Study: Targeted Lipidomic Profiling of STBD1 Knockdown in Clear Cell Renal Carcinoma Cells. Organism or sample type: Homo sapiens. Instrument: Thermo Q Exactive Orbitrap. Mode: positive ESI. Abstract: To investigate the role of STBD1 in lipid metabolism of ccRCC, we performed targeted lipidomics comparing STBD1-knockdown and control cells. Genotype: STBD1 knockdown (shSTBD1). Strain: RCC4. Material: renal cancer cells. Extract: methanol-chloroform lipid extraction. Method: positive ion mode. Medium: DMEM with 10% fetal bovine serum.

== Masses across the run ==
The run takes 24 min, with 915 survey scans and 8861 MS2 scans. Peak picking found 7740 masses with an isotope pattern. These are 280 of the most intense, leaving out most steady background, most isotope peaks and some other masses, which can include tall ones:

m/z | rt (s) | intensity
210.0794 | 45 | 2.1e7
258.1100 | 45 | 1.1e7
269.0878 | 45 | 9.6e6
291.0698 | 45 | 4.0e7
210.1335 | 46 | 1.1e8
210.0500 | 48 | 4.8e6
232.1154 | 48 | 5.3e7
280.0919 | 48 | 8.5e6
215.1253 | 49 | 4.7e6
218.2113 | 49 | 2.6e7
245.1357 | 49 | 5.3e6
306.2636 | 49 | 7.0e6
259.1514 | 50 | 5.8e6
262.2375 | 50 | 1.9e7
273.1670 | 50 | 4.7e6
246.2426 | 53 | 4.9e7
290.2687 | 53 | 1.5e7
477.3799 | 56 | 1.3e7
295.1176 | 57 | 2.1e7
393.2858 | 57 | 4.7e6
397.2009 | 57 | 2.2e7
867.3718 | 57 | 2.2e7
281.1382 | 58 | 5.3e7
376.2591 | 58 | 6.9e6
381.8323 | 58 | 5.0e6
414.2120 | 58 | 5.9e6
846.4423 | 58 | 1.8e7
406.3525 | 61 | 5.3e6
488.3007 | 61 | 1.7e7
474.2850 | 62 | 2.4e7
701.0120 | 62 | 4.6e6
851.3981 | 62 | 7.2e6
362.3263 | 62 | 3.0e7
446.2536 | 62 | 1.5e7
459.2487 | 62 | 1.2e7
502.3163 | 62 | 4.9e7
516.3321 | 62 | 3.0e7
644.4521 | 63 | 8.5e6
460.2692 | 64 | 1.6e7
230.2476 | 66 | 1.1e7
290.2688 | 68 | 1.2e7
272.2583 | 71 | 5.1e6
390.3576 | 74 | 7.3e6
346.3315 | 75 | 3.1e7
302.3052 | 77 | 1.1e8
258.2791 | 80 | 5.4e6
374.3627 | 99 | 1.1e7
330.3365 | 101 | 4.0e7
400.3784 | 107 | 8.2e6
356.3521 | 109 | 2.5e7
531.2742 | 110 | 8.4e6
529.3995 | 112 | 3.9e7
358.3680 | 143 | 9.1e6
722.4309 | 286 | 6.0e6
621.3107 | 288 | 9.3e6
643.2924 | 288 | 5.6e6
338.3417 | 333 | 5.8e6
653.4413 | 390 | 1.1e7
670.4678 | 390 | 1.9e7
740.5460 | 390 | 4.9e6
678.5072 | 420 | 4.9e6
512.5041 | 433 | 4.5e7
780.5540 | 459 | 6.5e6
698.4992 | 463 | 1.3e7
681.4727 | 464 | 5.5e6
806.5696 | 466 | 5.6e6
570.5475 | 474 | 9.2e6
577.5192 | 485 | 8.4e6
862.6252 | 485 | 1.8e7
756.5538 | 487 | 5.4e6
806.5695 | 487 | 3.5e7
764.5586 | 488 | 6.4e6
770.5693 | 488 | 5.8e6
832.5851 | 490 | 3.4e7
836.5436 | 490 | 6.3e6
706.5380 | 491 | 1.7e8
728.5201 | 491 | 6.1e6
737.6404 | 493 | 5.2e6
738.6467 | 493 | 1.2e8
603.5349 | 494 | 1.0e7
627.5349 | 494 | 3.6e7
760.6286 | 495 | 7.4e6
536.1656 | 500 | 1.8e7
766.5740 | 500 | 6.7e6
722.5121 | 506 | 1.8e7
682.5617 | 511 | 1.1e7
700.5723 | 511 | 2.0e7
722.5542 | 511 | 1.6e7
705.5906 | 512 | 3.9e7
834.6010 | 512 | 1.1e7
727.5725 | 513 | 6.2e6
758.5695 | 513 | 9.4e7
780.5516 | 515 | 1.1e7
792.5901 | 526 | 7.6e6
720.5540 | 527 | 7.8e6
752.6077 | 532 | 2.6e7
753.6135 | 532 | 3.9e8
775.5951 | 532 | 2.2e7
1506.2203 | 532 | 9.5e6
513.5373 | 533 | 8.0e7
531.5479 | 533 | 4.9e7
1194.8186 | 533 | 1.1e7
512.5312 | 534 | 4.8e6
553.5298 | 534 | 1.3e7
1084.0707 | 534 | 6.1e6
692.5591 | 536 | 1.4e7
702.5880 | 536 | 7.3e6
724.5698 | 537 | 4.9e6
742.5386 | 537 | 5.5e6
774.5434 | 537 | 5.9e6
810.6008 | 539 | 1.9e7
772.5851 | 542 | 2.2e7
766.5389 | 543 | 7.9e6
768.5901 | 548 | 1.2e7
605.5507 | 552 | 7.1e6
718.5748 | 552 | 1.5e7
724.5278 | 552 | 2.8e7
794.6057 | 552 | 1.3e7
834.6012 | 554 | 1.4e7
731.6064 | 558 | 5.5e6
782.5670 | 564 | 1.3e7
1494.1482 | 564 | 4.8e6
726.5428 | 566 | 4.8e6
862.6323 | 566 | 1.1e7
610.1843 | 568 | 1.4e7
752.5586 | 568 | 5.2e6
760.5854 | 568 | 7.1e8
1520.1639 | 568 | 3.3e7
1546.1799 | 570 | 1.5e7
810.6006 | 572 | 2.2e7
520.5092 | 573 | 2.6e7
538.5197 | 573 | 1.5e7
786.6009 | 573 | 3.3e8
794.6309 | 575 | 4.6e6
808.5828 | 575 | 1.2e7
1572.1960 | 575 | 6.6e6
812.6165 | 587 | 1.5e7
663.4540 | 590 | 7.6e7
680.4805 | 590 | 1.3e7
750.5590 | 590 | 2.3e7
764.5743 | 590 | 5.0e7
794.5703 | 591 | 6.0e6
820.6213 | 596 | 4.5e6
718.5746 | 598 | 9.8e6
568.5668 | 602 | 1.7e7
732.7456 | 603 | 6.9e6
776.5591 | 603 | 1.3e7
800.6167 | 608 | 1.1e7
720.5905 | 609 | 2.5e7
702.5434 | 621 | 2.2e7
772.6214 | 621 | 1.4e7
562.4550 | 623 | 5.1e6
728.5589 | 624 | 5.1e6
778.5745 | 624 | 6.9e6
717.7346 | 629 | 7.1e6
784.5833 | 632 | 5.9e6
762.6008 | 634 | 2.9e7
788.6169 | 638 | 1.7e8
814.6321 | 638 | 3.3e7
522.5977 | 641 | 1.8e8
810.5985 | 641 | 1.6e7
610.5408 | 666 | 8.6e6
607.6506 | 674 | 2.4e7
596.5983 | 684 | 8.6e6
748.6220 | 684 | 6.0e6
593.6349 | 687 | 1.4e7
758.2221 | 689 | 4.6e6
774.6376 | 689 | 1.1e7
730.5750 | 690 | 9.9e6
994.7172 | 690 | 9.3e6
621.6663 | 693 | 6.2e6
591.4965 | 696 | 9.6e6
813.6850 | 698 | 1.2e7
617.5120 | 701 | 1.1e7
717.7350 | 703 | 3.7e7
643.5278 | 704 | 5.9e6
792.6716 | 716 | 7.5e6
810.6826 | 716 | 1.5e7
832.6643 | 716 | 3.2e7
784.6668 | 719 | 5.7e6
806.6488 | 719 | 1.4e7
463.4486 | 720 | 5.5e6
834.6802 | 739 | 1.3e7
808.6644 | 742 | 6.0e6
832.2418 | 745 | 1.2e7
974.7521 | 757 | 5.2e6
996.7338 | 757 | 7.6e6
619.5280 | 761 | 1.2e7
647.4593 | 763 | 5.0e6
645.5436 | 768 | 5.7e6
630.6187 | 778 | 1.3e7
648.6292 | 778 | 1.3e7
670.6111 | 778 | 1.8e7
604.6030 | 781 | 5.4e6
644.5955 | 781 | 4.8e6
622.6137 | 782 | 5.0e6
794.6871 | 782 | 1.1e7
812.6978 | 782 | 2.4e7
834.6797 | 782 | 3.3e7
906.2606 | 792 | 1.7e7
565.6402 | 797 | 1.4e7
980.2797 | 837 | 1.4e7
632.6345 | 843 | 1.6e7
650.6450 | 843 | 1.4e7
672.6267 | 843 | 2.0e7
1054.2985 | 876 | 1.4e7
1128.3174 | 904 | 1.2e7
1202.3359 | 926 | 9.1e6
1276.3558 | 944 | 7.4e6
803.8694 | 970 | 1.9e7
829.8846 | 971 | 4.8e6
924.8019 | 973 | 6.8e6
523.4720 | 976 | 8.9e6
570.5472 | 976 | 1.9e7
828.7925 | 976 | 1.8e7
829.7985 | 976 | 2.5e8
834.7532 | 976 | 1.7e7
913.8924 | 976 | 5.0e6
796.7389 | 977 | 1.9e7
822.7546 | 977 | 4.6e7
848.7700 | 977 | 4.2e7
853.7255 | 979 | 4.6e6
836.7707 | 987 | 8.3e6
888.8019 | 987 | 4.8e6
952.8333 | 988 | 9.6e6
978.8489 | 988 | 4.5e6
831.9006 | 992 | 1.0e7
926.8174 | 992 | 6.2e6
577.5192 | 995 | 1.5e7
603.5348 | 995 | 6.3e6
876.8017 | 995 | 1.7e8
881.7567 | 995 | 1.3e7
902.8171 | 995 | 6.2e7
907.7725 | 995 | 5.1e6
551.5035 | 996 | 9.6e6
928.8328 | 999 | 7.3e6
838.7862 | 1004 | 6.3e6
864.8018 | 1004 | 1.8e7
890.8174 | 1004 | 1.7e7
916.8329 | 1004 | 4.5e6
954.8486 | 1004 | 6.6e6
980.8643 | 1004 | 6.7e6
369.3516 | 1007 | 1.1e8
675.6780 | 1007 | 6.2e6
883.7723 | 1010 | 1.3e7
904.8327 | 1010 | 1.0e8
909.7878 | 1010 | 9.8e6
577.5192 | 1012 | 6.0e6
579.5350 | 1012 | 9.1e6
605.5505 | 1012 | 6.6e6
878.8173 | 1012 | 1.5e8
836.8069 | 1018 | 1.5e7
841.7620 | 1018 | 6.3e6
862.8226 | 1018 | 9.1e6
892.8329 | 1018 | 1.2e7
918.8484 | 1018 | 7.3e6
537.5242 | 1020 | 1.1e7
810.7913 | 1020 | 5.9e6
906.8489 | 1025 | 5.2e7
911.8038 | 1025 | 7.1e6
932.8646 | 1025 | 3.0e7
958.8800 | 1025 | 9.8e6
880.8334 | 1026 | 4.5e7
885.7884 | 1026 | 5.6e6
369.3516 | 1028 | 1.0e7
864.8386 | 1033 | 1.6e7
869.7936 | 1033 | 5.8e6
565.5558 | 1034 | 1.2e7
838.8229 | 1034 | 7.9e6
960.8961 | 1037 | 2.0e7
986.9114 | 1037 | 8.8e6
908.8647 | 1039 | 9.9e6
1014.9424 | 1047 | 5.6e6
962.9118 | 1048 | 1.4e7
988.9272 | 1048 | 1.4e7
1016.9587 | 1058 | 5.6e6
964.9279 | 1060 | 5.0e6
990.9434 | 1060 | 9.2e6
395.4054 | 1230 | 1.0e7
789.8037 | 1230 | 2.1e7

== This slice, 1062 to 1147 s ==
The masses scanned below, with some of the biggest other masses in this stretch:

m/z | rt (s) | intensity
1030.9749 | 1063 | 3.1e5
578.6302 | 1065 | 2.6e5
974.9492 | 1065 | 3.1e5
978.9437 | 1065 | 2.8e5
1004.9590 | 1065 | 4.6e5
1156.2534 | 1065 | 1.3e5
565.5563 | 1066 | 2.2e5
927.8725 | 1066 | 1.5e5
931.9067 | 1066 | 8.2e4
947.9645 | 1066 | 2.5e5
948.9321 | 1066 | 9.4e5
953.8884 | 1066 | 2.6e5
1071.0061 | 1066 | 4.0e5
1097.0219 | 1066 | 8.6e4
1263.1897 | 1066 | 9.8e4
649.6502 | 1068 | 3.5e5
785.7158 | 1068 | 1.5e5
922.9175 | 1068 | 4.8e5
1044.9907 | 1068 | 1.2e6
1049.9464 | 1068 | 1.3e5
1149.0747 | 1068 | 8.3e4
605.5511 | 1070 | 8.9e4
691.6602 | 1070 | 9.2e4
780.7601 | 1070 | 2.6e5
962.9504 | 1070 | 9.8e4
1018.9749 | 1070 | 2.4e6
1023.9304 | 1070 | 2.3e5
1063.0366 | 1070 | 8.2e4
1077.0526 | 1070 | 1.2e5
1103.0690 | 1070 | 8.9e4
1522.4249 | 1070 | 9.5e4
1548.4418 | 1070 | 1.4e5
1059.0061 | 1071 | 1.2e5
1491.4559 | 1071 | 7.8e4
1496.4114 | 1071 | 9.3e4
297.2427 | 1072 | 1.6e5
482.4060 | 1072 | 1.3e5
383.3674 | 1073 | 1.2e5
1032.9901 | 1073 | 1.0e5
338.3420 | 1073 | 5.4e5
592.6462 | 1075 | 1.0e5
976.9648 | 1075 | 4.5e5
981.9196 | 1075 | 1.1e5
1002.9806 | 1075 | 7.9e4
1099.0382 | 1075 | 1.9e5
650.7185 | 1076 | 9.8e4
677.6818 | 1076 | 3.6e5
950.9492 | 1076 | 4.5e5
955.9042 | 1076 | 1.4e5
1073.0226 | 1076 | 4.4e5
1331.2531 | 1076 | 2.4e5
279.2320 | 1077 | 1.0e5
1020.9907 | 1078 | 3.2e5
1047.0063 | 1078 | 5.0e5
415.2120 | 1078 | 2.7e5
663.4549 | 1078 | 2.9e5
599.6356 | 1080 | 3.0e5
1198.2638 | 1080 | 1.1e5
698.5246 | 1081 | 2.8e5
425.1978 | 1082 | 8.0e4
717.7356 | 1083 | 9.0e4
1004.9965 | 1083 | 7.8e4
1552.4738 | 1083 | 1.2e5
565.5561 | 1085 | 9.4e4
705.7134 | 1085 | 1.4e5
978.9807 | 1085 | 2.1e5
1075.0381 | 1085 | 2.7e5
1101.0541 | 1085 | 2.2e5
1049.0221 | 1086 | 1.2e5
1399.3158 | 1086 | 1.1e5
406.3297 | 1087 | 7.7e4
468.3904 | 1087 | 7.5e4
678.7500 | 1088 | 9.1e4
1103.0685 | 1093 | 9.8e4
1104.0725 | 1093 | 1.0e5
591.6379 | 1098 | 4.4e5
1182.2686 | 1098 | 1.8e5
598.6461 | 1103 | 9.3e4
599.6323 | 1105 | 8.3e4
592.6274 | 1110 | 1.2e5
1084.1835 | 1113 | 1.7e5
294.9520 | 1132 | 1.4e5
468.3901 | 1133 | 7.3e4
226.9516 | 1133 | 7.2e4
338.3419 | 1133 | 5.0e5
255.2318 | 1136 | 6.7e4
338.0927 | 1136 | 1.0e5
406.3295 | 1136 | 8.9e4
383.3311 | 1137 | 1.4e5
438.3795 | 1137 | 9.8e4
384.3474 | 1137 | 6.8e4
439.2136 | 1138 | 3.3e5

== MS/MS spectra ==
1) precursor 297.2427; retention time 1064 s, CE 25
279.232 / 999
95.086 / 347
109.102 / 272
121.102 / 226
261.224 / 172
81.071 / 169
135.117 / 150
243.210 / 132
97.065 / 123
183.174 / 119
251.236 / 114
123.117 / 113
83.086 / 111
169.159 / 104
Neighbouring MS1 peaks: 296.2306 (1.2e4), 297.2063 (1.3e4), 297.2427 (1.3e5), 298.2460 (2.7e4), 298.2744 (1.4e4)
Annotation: The ion is C18H33O3+.
Peaks: 81.071 = C6H9+; 83.086 = C6H11+; 95.086 = C7H11+; 97.065 = C6H9O+; 109.102 = C8H13+ loss of C10H20O3; 121.102 = C9H13+ loss of C9H20O3; 123.117 = C9H15+ loss of C9H18O3; 135.117 = C10H15+ loss of C8H18O3; 169.159 = C11H21O+ loss of C7H12O2; 183.174 = C12H23O+ loss of C6H10O2

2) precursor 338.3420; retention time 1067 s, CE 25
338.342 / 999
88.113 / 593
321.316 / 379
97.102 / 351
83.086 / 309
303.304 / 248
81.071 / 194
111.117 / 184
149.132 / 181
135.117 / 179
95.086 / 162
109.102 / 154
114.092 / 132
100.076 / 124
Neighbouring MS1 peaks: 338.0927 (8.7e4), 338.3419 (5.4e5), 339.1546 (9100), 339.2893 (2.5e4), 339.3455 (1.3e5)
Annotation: C22H44NO+; most likely C22H43NO as [M+H]+. No structure assigned. Likely class: Fatty Acyls.
Peaks: 81.071 = C6H9+; 83.086 = C6H11+; 88.113 = C5H14N+; 95.086 = C7H11+; 97.102 = C7H13+; 100.076 = C5H10NO+; 109.102 = C8H13+; 111.117 = C8H15+; 114.092 = C6H12NO+; 135.117 = C10H15+; 149.132 = C11H17+; 321.316 = C22H41O+ loss of NH3; 338.342 = C22H44NO+ (precursor)

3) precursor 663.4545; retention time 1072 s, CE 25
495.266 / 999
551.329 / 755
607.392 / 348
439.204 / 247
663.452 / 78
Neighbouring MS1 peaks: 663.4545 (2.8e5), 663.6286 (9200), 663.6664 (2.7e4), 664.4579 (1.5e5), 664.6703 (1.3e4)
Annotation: Likely Tris(2,4-di-tert-butylphenyl)phosphate, CC(C)(C)c1ccc(OP(=O)(Oc2ccc(C(C)(C)C)cc2C(C)(C)C)Oc2ccc(C(C)(C)C)cc2C(C)(C)C)c(C(C)(C)C)c1 (C42H63O4P, [M+H]+).

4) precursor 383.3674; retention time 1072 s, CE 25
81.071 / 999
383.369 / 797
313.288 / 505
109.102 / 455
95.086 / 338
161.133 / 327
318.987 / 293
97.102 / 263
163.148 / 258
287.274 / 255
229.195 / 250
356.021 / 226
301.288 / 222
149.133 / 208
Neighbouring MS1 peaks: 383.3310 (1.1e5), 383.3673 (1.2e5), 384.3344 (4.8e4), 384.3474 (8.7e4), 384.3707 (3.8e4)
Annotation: Ion formula probably C28H47+. The spectrum may be mixed.
Chance of each structure: CC=CCCC(C)C1CCC2C3CCC4C5(C)CC5CCC4(C)C3CCC12C as [M+H]+ (0.08); CC(C)C(C)CCC(C)C1CC=C2C3CCC4CC(O)CCC4(C)C3CCC21C as [M+H-H2O]+ (0.04); Fungisterol, CC(C)C(C)CCC(C)C1CCC2C3=CCC4CC(O)CCC4(C)C3CCC21C as [M+H-H2O]+ (0.04); other (0.84)
Peaks: 81.071 = C6H9+; 95.086 = C7H11+; 97.102 = C7H13+; 109.102 = C8H13+; 149.133 = C11H17+; 161.133 = C12H17+; 287.274 = C21H35+ loss of C7H12; 383.369 = C28H47+ (precursor)

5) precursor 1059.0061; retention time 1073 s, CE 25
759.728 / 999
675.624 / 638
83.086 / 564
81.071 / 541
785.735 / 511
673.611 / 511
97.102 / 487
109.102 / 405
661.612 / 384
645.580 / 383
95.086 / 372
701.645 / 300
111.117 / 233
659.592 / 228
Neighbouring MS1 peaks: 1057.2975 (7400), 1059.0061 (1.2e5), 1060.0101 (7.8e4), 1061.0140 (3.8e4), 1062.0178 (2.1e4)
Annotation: C68H132NO6+; most likely C68H128O6 as [M+NH4]+. No structure assigned. Likely class: Glycerolipids.
Peaks: 81.071 = C6H9+; 83.086 = C6H11+; 95.086 = C7H11+; 97.102 = C7H13+; 109.102 = C8H13+; 111.117 = C8H15+; 759.728 = C50H95O4+

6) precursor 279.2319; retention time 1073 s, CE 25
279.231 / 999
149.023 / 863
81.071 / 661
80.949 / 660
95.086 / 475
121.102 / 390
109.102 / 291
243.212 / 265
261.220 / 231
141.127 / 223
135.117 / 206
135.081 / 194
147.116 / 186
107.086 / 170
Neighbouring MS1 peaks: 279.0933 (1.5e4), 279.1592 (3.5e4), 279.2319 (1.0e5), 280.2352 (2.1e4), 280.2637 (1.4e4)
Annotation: Precursor loses 2 H2O to 243.212. By mass alone: 135.117 C10H15+, 135.081 C9H11O+, 121.102 C9H13+, 109.102 C8H13+, 107.086 C8H11+, 95.086 C7H11+, 81.071 C6H9+. No formula scored well. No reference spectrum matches.

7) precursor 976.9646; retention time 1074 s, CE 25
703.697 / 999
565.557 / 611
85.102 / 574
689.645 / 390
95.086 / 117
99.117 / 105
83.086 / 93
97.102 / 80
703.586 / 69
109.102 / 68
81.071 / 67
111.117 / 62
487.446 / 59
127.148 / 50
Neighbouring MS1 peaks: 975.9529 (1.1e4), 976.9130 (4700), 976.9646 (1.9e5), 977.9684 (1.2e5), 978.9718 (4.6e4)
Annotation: Ion formula probably C63H126NO5+. A better scan would help confirm this.
Peaks: 81.071 = C6H9+; 83.086 = C6H11+; 85.102 = C6H13+; 95.086 = C7H11+; 97.102 = C7H13+; 99.117 = C7H15+; 109.102 = C8H13+; 111.117 = C8H15+; 127.148 = C9H19+; 565.557 = C37H73O3+

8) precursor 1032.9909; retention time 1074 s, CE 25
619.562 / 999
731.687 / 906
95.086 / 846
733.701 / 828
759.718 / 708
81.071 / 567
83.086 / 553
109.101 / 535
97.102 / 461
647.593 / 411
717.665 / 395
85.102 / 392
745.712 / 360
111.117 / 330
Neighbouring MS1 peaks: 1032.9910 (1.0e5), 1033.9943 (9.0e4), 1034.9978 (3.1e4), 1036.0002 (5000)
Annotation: Ion formula probably C66H130NO6+.

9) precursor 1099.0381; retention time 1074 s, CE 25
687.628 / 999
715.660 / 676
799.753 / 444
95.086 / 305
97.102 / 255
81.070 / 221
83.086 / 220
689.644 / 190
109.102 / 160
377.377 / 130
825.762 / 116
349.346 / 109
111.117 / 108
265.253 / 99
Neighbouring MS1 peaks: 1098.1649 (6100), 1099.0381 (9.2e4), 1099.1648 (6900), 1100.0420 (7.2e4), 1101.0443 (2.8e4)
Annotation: Ion formula probably C71H136NO6+.

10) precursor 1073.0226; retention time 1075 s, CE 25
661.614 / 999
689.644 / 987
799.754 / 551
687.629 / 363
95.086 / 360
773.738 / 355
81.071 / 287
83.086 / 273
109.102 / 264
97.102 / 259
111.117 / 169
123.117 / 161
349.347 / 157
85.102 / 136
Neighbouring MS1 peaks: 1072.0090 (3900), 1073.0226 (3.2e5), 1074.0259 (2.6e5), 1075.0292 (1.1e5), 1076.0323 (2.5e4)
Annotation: The ion is C69H134NO6+.

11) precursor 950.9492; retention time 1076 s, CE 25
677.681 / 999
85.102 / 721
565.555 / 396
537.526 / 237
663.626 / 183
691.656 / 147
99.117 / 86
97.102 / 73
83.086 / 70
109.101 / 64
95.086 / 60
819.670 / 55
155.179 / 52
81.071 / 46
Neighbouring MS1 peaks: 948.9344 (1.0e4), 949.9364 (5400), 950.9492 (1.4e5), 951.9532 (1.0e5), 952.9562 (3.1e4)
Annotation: Ion formula probably C61H124NO5+.

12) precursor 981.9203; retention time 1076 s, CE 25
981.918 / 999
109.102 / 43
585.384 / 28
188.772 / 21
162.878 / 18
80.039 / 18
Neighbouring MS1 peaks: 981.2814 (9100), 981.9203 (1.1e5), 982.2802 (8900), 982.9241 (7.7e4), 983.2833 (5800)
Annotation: Ion formula probably C63H122NaO5+. Another ion of the same compound would help confirm this.

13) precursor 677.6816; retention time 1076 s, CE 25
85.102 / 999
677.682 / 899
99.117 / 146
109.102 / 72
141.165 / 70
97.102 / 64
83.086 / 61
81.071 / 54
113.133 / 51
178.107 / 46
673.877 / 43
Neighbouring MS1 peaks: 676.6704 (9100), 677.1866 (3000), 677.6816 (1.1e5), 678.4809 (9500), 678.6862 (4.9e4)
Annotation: The ion is best explained as C45H89O3+.
Peaks: 81.071 = C6H9+; 83.086 = C6H11+; 85.102 = C6H13+; 97.102 = C7H13+; 99.117 = C7H15+; 109.102 = C8H13+; 113.133 = C8H17+; 141.165 = C10H21+; 677.682 = C45H89O3+ (precursor)

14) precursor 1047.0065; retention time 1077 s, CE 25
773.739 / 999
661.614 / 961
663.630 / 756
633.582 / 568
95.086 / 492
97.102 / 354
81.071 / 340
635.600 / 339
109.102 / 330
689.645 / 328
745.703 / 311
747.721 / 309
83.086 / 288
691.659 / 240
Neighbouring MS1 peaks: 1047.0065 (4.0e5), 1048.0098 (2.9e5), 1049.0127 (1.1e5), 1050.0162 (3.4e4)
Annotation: The ion is C67H132NO6+. Likely class: Glycerolipids.
Peaks: 81.071 = C6H9+; 83.086 = C6H11+; 95.086 = C7H11+; 97.102 = C7H13+; 109.102 = C8H13+; 635.600 = C41H79O4+; 661.614 = C43H81O4+; 663.630 = C43H83O4+

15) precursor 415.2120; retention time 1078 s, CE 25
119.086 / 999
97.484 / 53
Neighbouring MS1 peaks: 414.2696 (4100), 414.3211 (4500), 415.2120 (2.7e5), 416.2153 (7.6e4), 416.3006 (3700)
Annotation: Ion formula probably C24H31O6+.
Peaks: 119.086 = C9H11+

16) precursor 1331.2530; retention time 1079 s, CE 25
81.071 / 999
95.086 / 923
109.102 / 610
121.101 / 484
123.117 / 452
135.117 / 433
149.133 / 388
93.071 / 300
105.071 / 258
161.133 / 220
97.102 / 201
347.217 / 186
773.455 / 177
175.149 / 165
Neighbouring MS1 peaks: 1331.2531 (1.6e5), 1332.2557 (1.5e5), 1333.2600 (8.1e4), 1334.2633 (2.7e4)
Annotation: By mass alone: 161.133 C12H17+, 149.133 C11H17+, 135.117 C10H15+, 123.117 C9H15+, 121.101 C9H13+, 109.102 C8H13+, 105.071 C8H9+, 97.102 C7H13+, 95.086 C7H11+, 93.071 C7H9+, 81.071 C6H9+. No formula scored well. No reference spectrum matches.

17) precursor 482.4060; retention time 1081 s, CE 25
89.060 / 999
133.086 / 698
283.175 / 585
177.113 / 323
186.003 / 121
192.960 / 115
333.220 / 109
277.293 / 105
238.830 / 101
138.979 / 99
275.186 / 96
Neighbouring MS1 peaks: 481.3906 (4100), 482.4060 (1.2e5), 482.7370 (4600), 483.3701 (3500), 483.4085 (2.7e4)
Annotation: C25H56NO7+; most likely C25H52O7 as [M+NH4]+. No structure assigned. Likely class: Organooxygen compounds. A better scan would help confirm this.
Chance of each structure for C25H52O7 [M+NH4]+: CCCCCCCCCCCCCOCCOCCOCCOCCOCCOCCO (0.22); CCCCCCCCCCCC(C)OCCOCCOCCOCCOCCOCCO (in silico) (0.06); other (0.72)

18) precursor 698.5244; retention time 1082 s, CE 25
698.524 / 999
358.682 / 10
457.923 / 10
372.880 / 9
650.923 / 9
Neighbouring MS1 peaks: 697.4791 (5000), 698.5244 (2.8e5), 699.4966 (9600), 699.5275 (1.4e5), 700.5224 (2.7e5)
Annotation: Reads as inorganic or metal-containing ion.

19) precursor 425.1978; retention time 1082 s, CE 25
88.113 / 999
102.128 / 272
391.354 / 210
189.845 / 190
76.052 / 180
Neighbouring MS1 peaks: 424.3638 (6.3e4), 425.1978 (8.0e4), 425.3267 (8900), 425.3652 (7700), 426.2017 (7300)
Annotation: By mass alone: 102.128 C6H16N+, 88.113 C5H14N+. Ranked ion formulas (unconfirmed): C26H25N4O2+, score 0.19. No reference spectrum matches.

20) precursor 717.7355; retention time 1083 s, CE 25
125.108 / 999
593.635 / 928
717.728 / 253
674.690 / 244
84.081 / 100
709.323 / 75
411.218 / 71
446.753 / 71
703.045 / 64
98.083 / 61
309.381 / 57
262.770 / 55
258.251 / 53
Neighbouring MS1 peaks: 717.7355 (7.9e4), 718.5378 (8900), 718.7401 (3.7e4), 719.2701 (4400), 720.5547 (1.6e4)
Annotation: By mass alone: 125.108 C7H13N2+, 84.081 C5H10N+. No formula scored well. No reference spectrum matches.

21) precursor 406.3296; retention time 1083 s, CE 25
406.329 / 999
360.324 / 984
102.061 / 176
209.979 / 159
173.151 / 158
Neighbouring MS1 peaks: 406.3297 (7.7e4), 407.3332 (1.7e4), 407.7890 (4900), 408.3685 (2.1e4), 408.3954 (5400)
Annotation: Ion formula probably C23H45NNaO3+. A better scan would help confirm this.

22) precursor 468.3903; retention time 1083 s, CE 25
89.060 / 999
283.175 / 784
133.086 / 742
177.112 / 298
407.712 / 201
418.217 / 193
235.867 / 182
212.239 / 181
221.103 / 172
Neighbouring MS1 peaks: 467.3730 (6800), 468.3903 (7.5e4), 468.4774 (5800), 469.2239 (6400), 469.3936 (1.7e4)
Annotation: C24H54NO7+; most likely C24H50O7 as [M+NH4]+. No structure assigned. Likely class: Organooxygen compounds.
Chance of each structure for C24H50O7 [M+NH4]+: Hexaethylene glycol monododecyl ether, CCCCCCCCCCCCOCCOCCOCCOCCOCCOCCO (0.15); CCCCCCCCCCC(C)OCCOCCOCCOCCOCCOCCO (in silico) (0.05); CCCCCCCC(CCCC)OCCOCCOCCOCCOCCOCCO (0.04); other (0.76)
Peaks: 212.239 = C14H30N+; 221.103 = C9H17O6+

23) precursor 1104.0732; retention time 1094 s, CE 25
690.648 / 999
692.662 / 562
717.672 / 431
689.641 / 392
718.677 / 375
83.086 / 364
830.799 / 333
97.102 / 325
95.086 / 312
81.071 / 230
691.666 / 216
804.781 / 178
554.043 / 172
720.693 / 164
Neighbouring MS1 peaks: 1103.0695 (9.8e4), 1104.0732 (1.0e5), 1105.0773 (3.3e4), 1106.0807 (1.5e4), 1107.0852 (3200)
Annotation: Ion formula probably C71H140NO6+. The selected precursor is its M+1 isotope peak.

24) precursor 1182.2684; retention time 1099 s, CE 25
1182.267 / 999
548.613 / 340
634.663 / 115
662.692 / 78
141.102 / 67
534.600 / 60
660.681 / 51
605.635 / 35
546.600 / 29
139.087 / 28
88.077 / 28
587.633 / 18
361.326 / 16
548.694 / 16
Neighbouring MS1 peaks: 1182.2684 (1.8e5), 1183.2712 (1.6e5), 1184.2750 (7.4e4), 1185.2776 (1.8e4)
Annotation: By mass alone: 139.087 C7H11N2O+, 88.077 C4H10NO+. No formula scored well. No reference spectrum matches.

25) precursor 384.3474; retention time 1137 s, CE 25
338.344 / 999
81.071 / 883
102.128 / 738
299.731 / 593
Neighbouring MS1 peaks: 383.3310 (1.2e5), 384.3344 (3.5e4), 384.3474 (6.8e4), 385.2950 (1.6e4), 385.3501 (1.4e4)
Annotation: The ion is C23H46NO3+.
Peaks: 81.071 = C6H9+; 102.128 = C6H16N+; 338.344 = C22H44NO+ loss of CH2O2

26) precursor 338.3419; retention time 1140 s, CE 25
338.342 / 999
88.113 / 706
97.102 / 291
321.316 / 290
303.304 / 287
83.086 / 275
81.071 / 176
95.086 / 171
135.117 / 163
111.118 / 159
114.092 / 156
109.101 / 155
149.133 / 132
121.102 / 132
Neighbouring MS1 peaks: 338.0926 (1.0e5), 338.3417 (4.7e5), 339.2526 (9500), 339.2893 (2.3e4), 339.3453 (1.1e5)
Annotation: C22H44NO+; most likely C22H43NO as [M+H]+. No structure assigned. Likely class: Fatty Acyls.
Peaks: 81.071 = C6H9+; 83.086 = C6H11+; 88.113 = C5H14N+; 95.086 = C7H11+; 97.102 = C7H13+; 109.101 = C8H13+; 111.118 = C8H15+; 114.092 = C6H12NO+; 121.102 = C9H13+; 135.117 = C10H15+; 149.133 = C11H17+; 321.316 = C22H41O+ loss of NH3; 338.342 = C22H44NO+ (precursor)

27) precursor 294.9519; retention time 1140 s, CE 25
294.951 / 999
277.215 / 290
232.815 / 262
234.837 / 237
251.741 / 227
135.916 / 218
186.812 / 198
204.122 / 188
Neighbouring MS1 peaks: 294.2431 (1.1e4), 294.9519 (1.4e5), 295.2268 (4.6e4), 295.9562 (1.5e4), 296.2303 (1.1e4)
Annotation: Reads as inorganic or metal-containing ion.

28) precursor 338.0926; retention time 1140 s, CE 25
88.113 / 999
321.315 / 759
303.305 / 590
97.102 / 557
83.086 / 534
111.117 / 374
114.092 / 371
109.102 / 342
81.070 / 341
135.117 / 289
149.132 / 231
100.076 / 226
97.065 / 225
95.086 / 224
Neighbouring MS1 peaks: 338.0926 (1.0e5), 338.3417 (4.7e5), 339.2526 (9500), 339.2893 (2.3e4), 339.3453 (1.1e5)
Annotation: By mass alone: 135.117 C10H15+, 114.092 C6H12NO+, 111.117 C8H15+, 109.102 C8H13+, 100.076 C5H10NO+, 97.102 C7H13+, 97.065 C6H9O+, 95.086 C7H11+, 88.113 C5H14N+, 83.086 C6H11+, 81.070 C6H9+. No formula scored well. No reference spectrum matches. The spectrum may be mixed.

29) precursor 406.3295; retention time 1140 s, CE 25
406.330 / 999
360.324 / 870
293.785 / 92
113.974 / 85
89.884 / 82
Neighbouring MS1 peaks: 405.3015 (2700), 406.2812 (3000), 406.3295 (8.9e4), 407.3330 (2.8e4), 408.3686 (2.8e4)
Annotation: Ion formula probably C23H45NNaO3+.

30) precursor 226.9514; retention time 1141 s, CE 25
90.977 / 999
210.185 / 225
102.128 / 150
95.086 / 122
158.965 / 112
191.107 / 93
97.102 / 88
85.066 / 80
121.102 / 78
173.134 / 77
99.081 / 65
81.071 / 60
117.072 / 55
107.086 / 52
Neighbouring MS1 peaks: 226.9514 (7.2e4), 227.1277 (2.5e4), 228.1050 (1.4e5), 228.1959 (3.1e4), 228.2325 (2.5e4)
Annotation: No formula scored well. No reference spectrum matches. The spectrum may be mixed.

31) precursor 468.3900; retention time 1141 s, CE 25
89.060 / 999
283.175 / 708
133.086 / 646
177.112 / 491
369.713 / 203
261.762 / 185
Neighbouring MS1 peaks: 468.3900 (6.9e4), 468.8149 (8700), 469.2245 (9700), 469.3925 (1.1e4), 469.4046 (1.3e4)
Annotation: C24H54NO7+; most likely C24H50O7 as [M+NH4]+. No structure assigned. Likely class: Organooxygen compounds.
Chance of each structure for C24H50O7 [M+NH4]+: Hexaethylene glycol monododecyl ether, CCCCCCCCCCCCOCCOCCOCCOCCOCCOCCO (0.15); CCCCCCCCCCC(C)OCCOCCOCCOCCOCCOCCO (in silico) (0.05); CCCCCCCC(CCCC)OCCOCCOCCOCCOCCOCCO (0.04); other (0.76)

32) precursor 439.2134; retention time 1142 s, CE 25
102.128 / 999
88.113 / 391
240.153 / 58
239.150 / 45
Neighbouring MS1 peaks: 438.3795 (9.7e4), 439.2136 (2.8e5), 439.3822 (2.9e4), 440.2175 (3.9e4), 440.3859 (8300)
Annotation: By mass alone: 102.128 C6H16N+, 88.113 C5H14N+. Ranked ion formulas (unconfirmed): C27H27N4O2+, score 0.47. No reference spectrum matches.

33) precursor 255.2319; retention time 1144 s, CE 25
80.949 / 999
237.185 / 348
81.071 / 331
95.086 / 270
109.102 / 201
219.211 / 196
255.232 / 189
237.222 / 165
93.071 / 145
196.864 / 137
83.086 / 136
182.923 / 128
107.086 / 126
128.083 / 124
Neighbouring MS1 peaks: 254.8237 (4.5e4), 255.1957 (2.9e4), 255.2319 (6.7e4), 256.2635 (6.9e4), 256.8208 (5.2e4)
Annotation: The ion is C16H31O2+. The spectrum may be mixed.

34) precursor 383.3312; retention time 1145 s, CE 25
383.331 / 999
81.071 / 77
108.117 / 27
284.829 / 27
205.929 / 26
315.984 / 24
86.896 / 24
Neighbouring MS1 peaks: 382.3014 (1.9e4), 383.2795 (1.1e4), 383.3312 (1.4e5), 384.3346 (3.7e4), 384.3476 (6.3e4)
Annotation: Ion formula probably C27H43O+.

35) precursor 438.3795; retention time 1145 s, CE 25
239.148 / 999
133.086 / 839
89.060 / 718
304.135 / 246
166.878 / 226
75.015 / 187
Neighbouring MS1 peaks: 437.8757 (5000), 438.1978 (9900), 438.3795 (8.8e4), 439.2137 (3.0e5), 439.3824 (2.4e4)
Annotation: Ion formula probably C23H52NO6+. A better scan would help confirm this.

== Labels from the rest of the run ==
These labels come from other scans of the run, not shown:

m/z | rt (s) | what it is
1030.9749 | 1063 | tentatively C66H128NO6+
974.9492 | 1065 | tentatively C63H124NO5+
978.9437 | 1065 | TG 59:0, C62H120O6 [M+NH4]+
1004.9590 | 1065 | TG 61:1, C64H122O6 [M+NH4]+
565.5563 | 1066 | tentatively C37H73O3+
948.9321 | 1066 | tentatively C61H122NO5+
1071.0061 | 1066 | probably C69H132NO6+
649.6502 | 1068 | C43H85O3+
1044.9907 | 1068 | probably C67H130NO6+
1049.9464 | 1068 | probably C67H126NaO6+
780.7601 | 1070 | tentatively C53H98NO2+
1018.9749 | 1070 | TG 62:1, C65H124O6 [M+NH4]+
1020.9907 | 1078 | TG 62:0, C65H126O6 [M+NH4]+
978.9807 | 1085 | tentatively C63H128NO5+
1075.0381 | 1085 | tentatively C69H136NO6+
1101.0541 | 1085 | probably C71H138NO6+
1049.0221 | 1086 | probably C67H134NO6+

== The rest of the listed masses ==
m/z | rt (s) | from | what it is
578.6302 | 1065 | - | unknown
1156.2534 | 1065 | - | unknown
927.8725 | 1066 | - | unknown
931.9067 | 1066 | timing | probably [M+H]+ of the molecule that gives 948.9321 (tentatively C61H118O5)
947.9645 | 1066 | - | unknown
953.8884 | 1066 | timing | probably [M+Na]+ of the molecule that gives 948.9321 (tentatively C61H118O5)
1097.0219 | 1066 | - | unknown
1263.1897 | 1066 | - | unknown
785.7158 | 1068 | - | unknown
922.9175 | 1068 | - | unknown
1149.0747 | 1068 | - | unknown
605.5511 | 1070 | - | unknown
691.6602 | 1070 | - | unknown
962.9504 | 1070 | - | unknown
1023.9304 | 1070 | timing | probably [M+Na]+ of the molecule that gives 1018.9749 (TG 62:1)
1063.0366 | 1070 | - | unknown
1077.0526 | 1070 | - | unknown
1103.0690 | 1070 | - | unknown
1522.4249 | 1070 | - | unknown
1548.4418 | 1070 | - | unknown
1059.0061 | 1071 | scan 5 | probably C68H128O6 [M+NH4]+
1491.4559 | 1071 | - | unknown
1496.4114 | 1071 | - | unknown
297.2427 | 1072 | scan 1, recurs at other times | C18H33O3+ (perhaps background, or a peak's tail)
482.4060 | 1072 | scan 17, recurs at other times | probably C25H52O7 [M+NH4]+ (perhaps background, or a peak's tail)
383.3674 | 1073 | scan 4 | tentatively C28H47+ (the spectrum may be mixed)
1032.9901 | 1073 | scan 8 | tentatively C66H130NO6+
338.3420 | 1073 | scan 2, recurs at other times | probably C22H43NO [M+H]+ (perhaps background, or a peak's tail)
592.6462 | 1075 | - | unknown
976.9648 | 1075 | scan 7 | tentatively C63H126NO5+
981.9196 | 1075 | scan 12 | tentatively C63H122NaO5+
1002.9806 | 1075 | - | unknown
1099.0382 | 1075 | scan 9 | tentatively C71H136NO6+
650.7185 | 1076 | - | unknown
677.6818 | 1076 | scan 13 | C45H89O3+
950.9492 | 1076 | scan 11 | tentatively C61H124NO5+
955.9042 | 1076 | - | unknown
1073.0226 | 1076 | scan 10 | probably C69H134NO6+
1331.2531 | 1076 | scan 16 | unknown
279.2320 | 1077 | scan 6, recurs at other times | unknown (perhaps background, or a peak's tail)
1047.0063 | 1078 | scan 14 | C67H132NO6+
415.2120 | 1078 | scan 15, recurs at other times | tentatively C24H31O6+ (perhaps background, or a peak's tail)
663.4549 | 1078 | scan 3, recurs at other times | likely Tris(2,4-di-tert-butylphenyl)phosphate, C42H63O4P [M+H]+, usually a lab contaminant (perhaps background, or a peak's tail)
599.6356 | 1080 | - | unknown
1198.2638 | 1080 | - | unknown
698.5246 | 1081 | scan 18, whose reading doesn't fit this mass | unknown
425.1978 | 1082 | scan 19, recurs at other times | unknown (perhaps background, or a peak's tail)
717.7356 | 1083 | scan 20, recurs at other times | unknown (perhaps background, or a peak's tail)
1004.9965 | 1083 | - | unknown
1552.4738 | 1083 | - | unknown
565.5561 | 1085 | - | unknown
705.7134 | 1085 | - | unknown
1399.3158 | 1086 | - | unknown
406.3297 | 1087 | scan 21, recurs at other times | tentatively C23H45NNaO3+ (perhaps background, or a peak's tail)
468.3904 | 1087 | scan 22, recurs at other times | probably C24H50O7 [M+NH4]+ (perhaps background, or a peak's tail)
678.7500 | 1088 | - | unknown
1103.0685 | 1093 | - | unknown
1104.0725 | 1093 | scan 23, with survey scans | probably an isotope peak of 1103.0685
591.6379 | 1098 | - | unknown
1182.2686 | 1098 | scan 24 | unknown
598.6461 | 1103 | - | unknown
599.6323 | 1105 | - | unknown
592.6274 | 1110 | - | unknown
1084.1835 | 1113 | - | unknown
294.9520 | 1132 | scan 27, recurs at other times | probably an inorganic or metal-containing ion (perhaps background, or a peak's tail)
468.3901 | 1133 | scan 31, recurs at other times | probably C24H50O7 [M+NH4]+ (perhaps background, or a peak's tail)
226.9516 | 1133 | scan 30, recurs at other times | unknown (perhaps background, or a peak's tail)
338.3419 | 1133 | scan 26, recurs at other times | probably C22H43NO [M+H]+ (perhaps background, or a peak's tail)
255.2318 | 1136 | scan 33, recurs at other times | probably C16H31O2+ (the spectrum may be mixed) (perhaps background, or a peak's tail)
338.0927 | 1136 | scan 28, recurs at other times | unknown (perhaps background, or a peak's tail)
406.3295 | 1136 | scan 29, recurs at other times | tentatively C23H45NNaO3+ (perhaps background, or a peak's tail)
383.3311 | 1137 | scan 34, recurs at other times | tentatively C27H43O+ (perhaps background, or a peak's tail)
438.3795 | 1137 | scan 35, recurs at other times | tentatively C23H52NO6+ (perhaps background, or a peak's tail)
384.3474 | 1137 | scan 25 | C23H46NO3+
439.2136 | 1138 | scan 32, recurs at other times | unknown (perhaps background, or a peak's tail)

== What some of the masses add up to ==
- At 1066 s, 3 masses probably come from one molecule, C61H118O5: 948.9321 [M+NH4]+, 931.9067 [M+H]+ and 953.8884 [M+Na]+.
- At 1070 s, 2 masses probably come from one molecule, TG 62:1 (C65H124O6): 1018.9749 [M+NH4]+ and 1023.9304 [M+Na]+.